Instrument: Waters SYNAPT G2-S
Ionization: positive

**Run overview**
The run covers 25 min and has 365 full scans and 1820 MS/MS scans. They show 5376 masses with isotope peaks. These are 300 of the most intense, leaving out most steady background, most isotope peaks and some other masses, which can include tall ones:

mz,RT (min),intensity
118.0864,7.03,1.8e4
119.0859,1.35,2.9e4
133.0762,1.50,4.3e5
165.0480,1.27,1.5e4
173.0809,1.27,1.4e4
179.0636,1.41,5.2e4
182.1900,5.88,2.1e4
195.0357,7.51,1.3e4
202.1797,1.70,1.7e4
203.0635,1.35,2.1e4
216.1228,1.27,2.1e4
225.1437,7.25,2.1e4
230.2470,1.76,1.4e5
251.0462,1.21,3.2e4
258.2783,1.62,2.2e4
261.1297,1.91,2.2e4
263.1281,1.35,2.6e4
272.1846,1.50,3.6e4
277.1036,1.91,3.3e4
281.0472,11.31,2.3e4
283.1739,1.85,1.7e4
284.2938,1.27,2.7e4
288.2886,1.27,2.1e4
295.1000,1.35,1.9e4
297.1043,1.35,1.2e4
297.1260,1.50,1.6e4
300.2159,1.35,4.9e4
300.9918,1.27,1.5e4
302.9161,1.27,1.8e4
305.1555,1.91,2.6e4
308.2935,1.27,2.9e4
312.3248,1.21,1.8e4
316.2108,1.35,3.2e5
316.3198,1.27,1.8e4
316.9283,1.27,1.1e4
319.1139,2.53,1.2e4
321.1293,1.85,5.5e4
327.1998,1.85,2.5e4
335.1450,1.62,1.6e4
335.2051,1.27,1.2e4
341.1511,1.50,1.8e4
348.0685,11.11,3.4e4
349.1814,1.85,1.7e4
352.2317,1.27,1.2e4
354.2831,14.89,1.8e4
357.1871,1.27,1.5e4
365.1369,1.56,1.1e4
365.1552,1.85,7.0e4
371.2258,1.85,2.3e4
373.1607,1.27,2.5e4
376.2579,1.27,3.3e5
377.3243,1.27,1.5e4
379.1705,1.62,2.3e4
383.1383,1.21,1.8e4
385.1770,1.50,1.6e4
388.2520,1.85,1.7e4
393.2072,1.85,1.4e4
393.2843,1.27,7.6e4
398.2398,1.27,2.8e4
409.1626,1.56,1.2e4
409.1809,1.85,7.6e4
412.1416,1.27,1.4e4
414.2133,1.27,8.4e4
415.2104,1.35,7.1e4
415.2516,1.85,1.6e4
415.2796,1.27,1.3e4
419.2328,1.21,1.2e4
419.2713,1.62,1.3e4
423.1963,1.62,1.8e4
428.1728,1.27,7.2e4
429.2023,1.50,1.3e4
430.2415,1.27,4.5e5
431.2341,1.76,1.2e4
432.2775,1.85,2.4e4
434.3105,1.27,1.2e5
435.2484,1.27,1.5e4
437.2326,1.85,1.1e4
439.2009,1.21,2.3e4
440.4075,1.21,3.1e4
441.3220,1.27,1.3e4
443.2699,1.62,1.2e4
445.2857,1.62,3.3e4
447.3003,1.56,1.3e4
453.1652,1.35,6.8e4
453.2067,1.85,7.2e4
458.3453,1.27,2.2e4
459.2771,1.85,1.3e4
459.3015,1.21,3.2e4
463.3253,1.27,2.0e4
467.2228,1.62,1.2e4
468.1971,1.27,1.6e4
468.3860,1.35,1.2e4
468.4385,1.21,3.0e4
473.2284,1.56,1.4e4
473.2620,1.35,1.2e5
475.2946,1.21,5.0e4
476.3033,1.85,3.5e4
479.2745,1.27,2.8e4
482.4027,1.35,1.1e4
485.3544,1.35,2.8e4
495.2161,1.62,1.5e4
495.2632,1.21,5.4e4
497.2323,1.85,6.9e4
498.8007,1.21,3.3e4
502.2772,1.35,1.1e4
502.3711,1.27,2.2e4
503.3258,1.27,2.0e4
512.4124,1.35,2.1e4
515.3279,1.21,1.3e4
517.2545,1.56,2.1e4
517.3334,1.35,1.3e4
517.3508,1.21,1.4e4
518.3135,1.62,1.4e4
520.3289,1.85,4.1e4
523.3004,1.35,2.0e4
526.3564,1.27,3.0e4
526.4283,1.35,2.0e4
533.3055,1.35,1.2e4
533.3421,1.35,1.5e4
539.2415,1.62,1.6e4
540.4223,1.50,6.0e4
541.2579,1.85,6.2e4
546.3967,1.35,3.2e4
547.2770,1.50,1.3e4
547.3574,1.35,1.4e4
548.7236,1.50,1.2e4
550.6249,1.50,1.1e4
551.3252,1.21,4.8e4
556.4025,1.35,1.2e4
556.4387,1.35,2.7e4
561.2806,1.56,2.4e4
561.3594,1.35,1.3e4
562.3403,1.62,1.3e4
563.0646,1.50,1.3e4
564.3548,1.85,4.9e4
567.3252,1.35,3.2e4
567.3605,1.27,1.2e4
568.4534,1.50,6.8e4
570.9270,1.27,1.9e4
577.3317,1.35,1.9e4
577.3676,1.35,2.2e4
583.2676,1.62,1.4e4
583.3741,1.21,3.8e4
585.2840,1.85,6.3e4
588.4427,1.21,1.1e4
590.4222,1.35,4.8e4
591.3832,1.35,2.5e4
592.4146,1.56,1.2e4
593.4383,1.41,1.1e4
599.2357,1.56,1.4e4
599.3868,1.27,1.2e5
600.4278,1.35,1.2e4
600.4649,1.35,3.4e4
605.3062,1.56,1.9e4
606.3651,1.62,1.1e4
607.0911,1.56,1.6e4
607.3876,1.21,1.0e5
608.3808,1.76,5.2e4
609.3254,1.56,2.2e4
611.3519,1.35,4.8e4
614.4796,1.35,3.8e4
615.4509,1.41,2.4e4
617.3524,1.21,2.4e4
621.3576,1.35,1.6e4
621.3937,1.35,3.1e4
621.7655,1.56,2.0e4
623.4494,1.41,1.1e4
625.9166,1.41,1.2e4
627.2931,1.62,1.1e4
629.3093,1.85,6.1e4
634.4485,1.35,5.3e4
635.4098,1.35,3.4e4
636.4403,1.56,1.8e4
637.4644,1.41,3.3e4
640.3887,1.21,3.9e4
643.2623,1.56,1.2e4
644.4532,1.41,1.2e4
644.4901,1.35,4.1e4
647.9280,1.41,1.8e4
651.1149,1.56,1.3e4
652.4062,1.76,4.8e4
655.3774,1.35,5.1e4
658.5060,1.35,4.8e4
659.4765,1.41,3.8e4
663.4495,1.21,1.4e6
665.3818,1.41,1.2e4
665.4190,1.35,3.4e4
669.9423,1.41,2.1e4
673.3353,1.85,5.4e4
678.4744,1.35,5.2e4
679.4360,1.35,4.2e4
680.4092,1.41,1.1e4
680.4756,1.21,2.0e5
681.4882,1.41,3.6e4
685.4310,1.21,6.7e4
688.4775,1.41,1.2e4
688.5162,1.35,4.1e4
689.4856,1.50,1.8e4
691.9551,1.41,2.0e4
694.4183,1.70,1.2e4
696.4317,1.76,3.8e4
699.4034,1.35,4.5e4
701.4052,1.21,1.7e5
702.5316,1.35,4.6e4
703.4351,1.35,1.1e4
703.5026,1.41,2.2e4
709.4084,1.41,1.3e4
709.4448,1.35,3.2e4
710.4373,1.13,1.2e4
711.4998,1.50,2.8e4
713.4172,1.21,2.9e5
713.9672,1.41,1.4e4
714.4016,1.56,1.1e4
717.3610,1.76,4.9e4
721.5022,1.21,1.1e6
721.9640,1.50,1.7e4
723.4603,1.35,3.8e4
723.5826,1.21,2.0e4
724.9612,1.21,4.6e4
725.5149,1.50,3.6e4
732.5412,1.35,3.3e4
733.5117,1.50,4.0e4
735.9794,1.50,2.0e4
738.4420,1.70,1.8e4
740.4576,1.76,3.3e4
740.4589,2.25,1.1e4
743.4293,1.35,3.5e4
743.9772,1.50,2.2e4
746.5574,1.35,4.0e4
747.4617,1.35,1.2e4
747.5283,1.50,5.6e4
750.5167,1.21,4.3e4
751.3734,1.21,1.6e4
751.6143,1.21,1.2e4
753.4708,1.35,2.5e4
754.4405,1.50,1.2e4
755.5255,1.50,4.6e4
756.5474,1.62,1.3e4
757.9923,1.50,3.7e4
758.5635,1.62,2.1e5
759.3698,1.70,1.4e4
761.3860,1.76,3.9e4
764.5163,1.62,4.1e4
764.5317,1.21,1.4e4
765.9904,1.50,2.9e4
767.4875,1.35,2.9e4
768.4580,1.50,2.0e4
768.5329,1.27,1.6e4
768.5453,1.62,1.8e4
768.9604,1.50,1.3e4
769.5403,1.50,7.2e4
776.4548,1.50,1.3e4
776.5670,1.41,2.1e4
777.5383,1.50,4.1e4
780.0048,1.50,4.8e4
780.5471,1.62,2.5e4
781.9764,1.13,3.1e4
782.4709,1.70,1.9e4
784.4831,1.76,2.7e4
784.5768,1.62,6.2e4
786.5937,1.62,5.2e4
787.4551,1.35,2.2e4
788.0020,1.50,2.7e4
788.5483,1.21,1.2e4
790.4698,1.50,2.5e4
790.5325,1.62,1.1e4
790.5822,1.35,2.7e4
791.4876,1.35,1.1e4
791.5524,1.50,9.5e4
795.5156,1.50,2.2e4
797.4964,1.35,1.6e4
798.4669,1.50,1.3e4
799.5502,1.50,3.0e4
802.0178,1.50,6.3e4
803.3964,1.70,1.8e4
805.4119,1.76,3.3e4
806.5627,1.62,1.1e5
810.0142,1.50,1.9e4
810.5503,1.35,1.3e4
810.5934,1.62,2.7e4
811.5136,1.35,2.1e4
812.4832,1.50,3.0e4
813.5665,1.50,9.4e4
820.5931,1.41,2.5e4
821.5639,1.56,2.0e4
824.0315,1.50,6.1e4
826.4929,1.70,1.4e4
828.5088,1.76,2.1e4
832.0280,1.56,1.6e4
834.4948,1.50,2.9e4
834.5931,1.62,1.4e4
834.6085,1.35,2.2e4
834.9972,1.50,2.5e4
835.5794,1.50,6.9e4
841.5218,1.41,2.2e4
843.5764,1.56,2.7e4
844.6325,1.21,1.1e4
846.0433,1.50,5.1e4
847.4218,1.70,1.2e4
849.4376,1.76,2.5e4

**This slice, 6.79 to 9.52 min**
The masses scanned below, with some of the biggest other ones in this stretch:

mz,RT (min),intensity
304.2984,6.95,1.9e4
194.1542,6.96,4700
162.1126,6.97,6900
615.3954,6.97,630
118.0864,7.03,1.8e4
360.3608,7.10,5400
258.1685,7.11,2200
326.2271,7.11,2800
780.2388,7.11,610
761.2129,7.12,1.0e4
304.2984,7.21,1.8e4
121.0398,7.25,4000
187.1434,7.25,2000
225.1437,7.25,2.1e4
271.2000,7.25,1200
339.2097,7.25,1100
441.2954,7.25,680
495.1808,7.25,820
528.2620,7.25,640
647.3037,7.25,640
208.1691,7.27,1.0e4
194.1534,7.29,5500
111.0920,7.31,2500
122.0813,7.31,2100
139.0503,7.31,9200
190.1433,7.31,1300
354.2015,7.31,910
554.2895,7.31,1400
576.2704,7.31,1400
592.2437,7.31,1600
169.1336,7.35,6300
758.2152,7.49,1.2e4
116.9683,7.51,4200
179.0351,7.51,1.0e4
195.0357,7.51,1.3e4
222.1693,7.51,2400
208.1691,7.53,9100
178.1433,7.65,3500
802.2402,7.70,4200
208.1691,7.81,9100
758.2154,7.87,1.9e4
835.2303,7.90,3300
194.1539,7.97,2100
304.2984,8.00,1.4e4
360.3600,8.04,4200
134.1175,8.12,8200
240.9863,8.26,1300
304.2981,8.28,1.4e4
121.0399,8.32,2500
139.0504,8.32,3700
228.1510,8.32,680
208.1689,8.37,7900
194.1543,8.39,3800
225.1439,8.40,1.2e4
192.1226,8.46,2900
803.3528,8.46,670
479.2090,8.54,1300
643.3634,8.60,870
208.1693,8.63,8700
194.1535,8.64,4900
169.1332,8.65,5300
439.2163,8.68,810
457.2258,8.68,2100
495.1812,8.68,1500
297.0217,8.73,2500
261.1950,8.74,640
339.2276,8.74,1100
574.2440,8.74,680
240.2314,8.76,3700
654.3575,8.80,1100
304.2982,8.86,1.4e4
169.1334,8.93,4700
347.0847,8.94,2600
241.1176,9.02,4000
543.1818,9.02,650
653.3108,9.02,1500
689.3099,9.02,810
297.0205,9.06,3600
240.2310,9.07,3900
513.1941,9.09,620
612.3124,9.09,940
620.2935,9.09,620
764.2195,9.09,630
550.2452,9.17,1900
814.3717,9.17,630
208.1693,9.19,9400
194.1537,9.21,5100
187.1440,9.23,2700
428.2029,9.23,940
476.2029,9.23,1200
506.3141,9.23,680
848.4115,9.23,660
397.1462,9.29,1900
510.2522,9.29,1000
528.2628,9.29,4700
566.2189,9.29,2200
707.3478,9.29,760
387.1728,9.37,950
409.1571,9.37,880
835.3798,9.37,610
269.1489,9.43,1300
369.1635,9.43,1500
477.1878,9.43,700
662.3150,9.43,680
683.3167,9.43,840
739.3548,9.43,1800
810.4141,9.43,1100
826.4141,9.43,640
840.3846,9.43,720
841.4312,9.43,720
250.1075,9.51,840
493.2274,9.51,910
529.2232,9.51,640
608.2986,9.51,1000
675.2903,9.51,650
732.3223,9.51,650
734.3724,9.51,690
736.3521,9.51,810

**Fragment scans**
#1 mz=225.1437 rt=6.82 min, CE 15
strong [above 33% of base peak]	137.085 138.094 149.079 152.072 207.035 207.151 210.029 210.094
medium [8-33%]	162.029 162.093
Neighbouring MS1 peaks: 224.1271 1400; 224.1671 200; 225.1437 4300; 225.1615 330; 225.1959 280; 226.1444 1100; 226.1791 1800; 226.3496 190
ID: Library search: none. No formula scored well.

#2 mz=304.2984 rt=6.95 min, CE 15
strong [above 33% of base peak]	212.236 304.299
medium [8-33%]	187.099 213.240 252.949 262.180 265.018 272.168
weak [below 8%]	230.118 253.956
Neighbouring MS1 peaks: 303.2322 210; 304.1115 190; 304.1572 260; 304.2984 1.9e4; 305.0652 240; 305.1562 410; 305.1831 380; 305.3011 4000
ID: [M]+ of C21H38N; a weak lead is Benzododecinium, CCCCCCCCCCCC[N+](C)(C)Cc1ccccc1 or something close to it.

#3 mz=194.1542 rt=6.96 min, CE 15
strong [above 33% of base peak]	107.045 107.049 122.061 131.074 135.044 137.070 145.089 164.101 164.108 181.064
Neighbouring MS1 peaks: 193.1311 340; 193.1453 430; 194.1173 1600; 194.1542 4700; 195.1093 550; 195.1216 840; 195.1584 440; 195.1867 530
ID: Tentative composition C12H20NO+. This scan alone may not settle the call. Some main peaks are unassigned, so the spectrum may be mixed. The spectrum may be mixed.

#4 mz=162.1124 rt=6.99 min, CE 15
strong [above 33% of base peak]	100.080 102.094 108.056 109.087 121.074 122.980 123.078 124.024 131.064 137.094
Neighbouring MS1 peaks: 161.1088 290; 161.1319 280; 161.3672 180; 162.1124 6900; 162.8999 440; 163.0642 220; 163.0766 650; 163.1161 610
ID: Tentative composition C7H16NO3+. Another ion of the same compound would help confirm this. Some main peaks are unassigned, so the spectrum may be mixed.

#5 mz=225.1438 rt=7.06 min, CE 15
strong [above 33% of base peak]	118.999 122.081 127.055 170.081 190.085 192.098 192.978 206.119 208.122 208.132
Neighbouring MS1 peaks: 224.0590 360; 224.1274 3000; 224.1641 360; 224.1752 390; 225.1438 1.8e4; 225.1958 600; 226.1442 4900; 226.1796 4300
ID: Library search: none. No formula scored well. Fragments with one fitting formula: 122.081 C4H12NO3+.

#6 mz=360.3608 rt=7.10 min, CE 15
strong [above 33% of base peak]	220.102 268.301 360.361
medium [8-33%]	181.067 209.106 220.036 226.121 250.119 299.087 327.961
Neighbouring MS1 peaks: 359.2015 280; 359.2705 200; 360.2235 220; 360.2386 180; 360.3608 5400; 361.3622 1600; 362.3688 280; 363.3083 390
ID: [M]+ of C25H46N; a weak lead is Cetalkonium, CCCCCCCCCCCCCCCC[N+](C)(C)Cc1ccccc1 or something close to it. Some main peaks are unassigned, so the spectrum may be mixed.

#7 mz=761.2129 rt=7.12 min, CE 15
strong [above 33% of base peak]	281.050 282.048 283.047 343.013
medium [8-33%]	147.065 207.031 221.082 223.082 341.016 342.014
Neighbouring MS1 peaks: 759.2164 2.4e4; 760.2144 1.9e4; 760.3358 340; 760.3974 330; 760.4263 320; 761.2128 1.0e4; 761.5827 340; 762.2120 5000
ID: Reads as siloxane background ion. This scan alone may not settle the call.

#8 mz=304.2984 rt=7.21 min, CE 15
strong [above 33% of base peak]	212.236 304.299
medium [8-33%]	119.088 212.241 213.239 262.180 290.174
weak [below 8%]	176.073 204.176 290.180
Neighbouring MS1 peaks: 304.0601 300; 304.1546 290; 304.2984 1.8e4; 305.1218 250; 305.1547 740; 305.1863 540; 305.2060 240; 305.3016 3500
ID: [M]+ of C21H38N; a weak lead is Benzododecinium, CCCCCCCCCCCC[N+](C)(C)Cc1ccccc1 or something close to it.

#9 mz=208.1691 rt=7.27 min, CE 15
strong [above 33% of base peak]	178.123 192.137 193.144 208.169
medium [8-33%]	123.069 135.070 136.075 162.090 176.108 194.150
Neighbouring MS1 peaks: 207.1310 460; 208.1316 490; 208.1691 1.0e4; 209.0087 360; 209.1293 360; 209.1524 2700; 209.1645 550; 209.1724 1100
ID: Tentative composition C13H22NO+. This scan alone may not settle the call.
Peak formulas, by exact mass:
208.169 precursor
192.137 C12H18NO+ loss of CH4
178.123 C11H16NO+ loss of C2H6
136.075 C8H10NO+ loss of C5H12

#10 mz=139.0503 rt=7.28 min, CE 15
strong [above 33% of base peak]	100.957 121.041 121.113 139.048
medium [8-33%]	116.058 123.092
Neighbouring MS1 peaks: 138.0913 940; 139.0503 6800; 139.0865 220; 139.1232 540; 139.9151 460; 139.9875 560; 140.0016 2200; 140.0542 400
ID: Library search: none. No formula scored well. Neutral losses: H2O to 121.041.

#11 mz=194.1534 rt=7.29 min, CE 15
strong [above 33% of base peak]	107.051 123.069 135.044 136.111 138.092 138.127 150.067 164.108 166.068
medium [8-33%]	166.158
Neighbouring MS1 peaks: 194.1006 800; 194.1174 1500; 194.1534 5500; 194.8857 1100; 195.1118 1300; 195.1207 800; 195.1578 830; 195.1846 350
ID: Tentative composition C12H20NO+. Some main peaks are unassigned, so the spectrum may be mixed. The spectrum may be mixed.

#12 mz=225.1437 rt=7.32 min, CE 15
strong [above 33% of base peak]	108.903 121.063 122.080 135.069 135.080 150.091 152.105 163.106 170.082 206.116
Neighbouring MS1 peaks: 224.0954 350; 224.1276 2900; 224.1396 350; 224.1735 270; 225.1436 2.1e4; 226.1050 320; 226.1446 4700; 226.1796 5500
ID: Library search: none. No formula scored well. Fragments with one fitting formula: 122.080 C4H12NO3+.

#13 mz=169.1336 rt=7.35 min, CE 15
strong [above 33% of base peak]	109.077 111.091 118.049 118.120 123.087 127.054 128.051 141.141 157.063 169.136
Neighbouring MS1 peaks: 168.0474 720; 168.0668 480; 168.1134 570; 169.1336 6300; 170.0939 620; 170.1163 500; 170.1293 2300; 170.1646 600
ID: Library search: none. No formula scored well. Neutral losses: CO to 141.141. Fragments with one fitting formula: 109.077 C6H9N2+.

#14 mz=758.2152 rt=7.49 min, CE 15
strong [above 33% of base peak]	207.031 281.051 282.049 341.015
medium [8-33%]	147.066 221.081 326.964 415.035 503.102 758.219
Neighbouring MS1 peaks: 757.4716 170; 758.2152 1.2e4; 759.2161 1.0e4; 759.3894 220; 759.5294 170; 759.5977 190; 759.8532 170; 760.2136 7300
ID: Reads as siloxane background ion.

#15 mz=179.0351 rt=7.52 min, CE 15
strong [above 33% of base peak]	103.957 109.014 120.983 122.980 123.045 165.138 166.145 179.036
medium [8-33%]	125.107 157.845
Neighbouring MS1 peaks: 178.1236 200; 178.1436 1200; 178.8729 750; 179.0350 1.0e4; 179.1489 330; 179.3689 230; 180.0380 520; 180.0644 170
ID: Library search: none. No formula scored well. Fragments with one fitting formula: 123.045 C7H7O2+.

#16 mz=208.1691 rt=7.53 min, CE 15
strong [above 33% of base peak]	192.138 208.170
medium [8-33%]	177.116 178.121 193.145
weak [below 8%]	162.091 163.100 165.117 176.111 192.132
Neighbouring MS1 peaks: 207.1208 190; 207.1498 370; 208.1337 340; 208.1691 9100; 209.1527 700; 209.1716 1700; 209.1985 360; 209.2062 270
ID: Tentative composition C13H22NO+. This scan alone may not settle the call.

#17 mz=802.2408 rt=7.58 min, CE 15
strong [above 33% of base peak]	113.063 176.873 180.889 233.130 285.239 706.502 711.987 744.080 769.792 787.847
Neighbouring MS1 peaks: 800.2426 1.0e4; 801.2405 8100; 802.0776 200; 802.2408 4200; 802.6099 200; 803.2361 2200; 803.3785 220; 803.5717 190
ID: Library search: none. No formula scored well.

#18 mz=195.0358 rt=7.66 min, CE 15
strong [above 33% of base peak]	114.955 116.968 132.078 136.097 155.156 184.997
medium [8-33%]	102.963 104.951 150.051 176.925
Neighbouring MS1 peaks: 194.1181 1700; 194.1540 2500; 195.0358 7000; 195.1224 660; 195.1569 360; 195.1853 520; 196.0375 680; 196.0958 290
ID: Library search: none. No formula scored well.

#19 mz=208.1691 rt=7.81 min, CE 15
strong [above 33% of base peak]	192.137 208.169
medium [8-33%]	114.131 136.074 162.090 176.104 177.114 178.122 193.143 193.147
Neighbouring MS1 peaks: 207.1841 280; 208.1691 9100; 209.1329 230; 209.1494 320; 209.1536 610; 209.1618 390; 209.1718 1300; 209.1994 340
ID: Tentative composition C13H22NO+. This scan alone may not settle the call.

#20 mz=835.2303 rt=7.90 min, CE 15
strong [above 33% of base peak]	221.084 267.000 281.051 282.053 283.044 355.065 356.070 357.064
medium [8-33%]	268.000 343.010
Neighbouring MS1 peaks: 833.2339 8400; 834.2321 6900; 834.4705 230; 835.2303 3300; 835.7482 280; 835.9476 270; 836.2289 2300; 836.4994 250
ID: Reads as siloxane background ion. This scan alone may not settle the call. The spectrum may be mixed.

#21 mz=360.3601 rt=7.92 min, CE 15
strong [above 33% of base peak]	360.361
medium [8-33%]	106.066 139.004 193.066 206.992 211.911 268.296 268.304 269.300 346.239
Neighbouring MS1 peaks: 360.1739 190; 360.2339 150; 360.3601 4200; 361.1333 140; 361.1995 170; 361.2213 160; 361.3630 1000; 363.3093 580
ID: The ion is C25H46N+. This scan alone may not settle the call. Some main peaks are unassigned, so the spectrum may be mixed.

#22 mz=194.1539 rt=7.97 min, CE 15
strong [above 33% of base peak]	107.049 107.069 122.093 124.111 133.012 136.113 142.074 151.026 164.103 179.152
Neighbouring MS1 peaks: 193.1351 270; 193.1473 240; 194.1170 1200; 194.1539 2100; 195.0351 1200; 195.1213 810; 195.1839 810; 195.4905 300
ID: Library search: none. No formula scored well. Fragments with one fitting formula: 136.113 C9H14N+. The spectrum may be mixed.

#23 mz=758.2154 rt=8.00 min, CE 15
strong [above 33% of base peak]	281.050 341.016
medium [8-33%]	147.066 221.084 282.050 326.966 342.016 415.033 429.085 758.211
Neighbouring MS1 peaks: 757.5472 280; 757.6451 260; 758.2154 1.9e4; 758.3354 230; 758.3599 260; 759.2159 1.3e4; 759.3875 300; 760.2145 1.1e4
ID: Reads as siloxane background ion.

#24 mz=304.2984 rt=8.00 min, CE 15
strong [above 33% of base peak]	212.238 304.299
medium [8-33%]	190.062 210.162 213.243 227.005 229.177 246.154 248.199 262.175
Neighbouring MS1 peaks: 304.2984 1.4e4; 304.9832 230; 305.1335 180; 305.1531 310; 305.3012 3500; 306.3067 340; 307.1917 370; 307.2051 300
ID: [M]+ of C21H38N; a weak lead is Benzododecinium, CCCCCCCCCCCC[N+](C)(C)Cc1ccccc1 or something close to it. Class: Benzene and substituted derivatives.
Peak formulas, by exact mass:
304.299 precursor
212.238 C14H30N+ loss of C7H8

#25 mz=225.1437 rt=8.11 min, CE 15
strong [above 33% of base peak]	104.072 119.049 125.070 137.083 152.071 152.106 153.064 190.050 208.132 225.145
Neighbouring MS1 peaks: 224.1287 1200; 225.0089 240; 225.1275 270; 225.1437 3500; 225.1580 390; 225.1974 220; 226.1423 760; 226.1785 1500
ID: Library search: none. Tentative formulas, best first: C8H21N2O5+ 0.20. Fragments with one fitting formula: 104.072 C4H10NO2+. The spectrum may be mixed.

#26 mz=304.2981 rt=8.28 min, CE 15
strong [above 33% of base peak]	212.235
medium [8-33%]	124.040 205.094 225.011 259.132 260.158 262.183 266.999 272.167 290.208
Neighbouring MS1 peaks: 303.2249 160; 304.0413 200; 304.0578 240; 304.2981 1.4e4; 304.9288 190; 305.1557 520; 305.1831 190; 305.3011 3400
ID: Tentative composition C21H38N+.

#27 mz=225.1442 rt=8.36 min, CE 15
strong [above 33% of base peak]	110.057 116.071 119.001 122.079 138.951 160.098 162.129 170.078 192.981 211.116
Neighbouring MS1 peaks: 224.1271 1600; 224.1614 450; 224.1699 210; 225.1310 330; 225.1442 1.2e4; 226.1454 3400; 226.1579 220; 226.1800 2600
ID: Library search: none. No formula scored well. Fragments with one fitting formula: 162.129 C11H16N+.

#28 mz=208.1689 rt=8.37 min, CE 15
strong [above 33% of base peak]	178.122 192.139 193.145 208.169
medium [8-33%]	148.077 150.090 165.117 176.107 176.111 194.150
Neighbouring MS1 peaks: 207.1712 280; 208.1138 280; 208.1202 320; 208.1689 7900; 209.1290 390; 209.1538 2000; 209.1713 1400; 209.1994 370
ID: Tentative composition C13H22NO+. This scan alone may not settle the call.

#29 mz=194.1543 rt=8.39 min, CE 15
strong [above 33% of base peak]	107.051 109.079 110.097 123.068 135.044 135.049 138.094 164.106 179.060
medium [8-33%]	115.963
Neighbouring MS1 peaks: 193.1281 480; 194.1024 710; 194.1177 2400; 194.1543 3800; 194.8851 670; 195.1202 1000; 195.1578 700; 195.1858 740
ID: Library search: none. No formula scored well. Fragments with one fitting formula: 110.097 C7H12N+. The spectrum may be mixed.

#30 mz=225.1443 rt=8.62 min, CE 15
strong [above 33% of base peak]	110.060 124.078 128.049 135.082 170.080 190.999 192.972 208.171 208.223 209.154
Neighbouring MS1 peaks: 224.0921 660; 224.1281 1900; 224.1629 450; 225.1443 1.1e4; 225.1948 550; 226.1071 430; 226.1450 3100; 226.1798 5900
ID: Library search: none. No formula scored well.

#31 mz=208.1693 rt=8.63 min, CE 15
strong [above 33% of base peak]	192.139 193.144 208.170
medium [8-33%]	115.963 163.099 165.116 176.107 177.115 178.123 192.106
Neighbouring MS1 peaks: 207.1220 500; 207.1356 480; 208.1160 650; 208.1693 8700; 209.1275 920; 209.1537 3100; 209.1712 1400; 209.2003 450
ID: Tentative composition C13H22NO+. This scan alone may not settle the call.
Candidates for C13H21NO [M+H]+, with the chance of each:
3,6-ditert-butyl-1H-pyridin-2-one, CC(C)(C)c1ccc(C(C)(C)C)c(=O)[nH]1 (11%)
none of these (89%)
Peak formulas, by exact mass:
208.170 precursor
192.139 C12H18NO+ loss of CH4
178.123 C11H16NO+ loss of C2H6
165.116 C10H15NO+•

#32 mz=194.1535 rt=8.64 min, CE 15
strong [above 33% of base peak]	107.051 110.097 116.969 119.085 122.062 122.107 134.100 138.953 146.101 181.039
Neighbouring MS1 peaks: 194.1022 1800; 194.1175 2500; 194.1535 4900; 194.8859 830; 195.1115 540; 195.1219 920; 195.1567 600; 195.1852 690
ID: Tentative composition C12H20NO+. Some main peaks are unassigned, so the spectrum may be mixed. The spectrum may be mixed.

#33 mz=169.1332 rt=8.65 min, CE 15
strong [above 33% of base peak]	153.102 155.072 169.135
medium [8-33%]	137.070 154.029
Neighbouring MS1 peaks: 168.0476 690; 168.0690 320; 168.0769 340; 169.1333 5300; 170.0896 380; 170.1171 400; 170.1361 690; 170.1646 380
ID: Tentative composition C9H17N2O+.

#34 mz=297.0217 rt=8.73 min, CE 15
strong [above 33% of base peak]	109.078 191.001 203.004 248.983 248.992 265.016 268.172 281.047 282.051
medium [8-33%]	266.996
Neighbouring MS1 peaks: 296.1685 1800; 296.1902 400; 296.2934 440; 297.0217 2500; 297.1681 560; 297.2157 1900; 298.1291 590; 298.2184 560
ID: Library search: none. No formula scored well. The spectrum may be mixed.

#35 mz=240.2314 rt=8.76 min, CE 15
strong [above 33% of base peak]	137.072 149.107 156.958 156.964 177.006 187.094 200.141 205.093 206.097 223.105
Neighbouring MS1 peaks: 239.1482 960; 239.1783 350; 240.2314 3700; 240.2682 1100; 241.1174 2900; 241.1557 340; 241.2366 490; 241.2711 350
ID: Tentative composition C15H30NO+. Some main peaks are unassigned, so the spectrum may be mixed. The spectrum may be mixed.

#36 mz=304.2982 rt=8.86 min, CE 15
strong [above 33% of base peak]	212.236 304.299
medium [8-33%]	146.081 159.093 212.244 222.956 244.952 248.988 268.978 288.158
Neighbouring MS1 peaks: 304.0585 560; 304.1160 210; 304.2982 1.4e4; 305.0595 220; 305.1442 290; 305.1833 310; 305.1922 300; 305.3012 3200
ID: Tentative composition C21H38N+.

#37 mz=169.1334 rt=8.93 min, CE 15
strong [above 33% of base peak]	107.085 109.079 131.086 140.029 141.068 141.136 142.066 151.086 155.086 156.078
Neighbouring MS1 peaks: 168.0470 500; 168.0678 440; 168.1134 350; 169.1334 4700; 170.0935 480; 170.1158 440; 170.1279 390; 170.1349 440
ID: Tentative composition C9H17N2O+. This scan alone may not settle the call. Some main peaks are unassigned, so the spectrum may be mixed. The spectrum may be mixed.

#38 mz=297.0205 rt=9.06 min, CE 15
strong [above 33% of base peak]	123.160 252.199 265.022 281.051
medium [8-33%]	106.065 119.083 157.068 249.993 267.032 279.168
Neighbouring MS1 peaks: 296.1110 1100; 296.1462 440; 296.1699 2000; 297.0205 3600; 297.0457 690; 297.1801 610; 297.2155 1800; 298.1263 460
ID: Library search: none. No formula scored well. The spectrum may be mixed.

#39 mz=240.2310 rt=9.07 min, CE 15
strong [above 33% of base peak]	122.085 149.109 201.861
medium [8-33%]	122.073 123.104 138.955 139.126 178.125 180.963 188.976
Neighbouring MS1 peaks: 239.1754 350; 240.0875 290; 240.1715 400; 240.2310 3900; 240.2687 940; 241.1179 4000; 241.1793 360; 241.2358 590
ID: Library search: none. No formula scored well. The spectrum may be mixed.

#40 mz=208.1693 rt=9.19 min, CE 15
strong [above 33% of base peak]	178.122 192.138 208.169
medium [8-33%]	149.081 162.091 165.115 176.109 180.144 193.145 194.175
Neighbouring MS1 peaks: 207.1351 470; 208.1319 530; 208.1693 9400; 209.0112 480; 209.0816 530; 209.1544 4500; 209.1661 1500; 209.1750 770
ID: Tentative composition C13H22NO+.
Peak formulas, by exact mass:
208.169 precursor
192.138 C12H18NO+ loss of CH4
178.122 C11H16NO+ loss of C2H6
165.115 C10H15NO+•

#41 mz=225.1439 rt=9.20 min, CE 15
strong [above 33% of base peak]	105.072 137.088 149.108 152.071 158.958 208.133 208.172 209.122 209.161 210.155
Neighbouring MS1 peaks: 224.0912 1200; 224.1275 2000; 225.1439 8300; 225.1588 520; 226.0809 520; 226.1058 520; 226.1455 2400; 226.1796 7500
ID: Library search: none. No formula scored well. Fragments with one fitting formula: 149.108 C9H13N2+.

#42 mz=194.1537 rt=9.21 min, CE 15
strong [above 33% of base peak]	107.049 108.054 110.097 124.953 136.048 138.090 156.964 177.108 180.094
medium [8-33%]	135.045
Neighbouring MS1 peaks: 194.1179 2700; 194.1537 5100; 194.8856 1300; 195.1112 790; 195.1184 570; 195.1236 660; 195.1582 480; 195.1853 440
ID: Tentative composition C12H20NO+. Some main peaks are unassigned, so the spectrum may be mixed. The spectrum may be mixed.

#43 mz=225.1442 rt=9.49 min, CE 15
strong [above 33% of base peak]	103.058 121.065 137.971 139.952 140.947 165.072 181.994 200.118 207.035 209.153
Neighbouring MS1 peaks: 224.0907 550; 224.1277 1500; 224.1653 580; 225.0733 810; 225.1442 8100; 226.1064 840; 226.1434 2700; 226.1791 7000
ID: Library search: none. No formula scored well.

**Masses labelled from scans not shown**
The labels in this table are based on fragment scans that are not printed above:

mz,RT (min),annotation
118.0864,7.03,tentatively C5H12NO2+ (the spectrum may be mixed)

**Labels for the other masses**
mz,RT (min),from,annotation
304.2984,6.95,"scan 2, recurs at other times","tentatively Benzododecinium or an isomer, C21H38N [M]+, usually a lab contaminant (perhaps background, or a peak's tail)"
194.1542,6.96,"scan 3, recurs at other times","tentatively C12H20NO+ (the spectrum may be mixed) (perhaps background, or a peak's tail)"
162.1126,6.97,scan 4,tentatively C7H16NO3+ (the spectrum may be mixed)
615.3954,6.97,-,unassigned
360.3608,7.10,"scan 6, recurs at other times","tentatively Cetalkonium or an isomer, C25H46N [M]+ (the spectrum may be mixed), usually a lab contaminant (perhaps background, or a peak's tail)"
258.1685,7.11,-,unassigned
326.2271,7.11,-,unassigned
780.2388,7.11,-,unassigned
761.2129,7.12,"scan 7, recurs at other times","probably a siloxane background ion (perhaps background, or a peak's tail)"
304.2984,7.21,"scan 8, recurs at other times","tentatively Benzododecinium or an isomer, C21H38N [M]+, usually a lab contaminant (perhaps background, or a peak's tail)"
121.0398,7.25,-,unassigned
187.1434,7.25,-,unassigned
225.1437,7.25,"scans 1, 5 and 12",unassigned
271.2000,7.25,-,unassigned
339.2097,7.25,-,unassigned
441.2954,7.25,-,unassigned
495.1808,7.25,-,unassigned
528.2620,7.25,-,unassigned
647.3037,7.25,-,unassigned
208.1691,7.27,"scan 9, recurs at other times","tentatively C13H22NO+ (perhaps background, or a peak's tail)"
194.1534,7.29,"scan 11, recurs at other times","tentatively C12H20NO+ (the spectrum may be mixed) (perhaps background, or a peak's tail)"
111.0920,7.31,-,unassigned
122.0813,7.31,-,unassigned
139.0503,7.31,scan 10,unassigned
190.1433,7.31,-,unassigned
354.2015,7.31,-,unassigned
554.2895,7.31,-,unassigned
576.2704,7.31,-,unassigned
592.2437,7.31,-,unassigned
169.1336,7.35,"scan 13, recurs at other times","unassigned (perhaps background, or a peak's tail)"
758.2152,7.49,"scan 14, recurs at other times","probably a siloxane background ion (perhaps background, or a peak's tail)"
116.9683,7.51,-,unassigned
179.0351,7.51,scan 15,unassigned
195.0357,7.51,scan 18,unassigned
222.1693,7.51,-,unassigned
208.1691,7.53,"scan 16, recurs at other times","tentatively C13H22NO+ (perhaps background, or a peak's tail)"
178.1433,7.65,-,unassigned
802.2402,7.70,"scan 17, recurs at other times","unassigned (perhaps background, or a peak's tail)"
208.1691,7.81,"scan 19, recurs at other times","tentatively C13H22NO+ (perhaps background, or a peak's tail)"
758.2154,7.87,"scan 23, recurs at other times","probably a siloxane background ion (perhaps background, or a peak's tail)"
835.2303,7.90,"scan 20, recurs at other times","probably a siloxane background ion (perhaps background, or a peak's tail)"
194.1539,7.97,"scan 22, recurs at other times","unassigned (perhaps background, or a peak's tail)"
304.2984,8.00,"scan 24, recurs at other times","tentatively Benzododecinium or an isomer, C21H38N [M]+, usually a lab contaminant (perhaps background, or a peak's tail)"
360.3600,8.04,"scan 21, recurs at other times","probably C25H46N+ (the spectrum may be mixed) (perhaps background, or a peak's tail)"
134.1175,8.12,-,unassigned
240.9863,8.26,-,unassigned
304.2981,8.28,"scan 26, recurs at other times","tentatively C21H38N+ (perhaps background, or a peak's tail)"
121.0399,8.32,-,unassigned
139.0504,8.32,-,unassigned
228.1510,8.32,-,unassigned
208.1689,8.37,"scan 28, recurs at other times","tentatively C13H22NO+ (perhaps background, or a peak's tail)"
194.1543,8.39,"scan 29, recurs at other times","unassigned (perhaps background, or a peak's tail)"
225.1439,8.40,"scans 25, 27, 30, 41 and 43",unassigned
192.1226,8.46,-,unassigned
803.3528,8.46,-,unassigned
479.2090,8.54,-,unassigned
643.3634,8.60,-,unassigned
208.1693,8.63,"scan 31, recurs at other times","tentatively C13H22NO+ (perhaps background, or a peak's tail)"
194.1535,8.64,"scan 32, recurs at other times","tentatively C12H20NO+ (the spectrum may be mixed) (perhaps background, or a peak's tail)"
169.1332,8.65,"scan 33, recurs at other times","tentatively C9H17N2O+ (perhaps background, or a peak's tail)"
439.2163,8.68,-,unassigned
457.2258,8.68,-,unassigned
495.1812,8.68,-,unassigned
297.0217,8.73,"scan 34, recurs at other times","unassigned (perhaps background, or a peak's tail)"
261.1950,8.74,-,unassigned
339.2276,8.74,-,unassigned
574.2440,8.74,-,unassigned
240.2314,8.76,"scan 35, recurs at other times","tentatively C15H30NO+ (the spectrum may be mixed) (perhaps background, or a peak's tail)"
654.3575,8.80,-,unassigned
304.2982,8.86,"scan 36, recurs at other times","tentatively C21H38N+ (perhaps background, or a peak's tail)"
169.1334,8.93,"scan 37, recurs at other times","tentatively C9H17N2O+ (the spectrum may be mixed) (perhaps background, or a peak's tail)"
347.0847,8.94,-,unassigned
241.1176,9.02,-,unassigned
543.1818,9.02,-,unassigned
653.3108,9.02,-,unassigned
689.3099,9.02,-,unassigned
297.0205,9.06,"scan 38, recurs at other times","unassigned (perhaps background, or a peak's tail)"
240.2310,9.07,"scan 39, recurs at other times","unassigned (perhaps background, or a peak's tail)"
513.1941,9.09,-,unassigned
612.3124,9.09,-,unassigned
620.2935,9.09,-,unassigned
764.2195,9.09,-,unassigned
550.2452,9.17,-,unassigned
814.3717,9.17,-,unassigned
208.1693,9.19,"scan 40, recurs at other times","tentatively C13H22NO+ (perhaps background, or a peak's tail)"
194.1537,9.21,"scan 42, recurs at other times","tentatively C12H20NO+ (the spectrum may be mixed) (perhaps background, or a peak's tail)"
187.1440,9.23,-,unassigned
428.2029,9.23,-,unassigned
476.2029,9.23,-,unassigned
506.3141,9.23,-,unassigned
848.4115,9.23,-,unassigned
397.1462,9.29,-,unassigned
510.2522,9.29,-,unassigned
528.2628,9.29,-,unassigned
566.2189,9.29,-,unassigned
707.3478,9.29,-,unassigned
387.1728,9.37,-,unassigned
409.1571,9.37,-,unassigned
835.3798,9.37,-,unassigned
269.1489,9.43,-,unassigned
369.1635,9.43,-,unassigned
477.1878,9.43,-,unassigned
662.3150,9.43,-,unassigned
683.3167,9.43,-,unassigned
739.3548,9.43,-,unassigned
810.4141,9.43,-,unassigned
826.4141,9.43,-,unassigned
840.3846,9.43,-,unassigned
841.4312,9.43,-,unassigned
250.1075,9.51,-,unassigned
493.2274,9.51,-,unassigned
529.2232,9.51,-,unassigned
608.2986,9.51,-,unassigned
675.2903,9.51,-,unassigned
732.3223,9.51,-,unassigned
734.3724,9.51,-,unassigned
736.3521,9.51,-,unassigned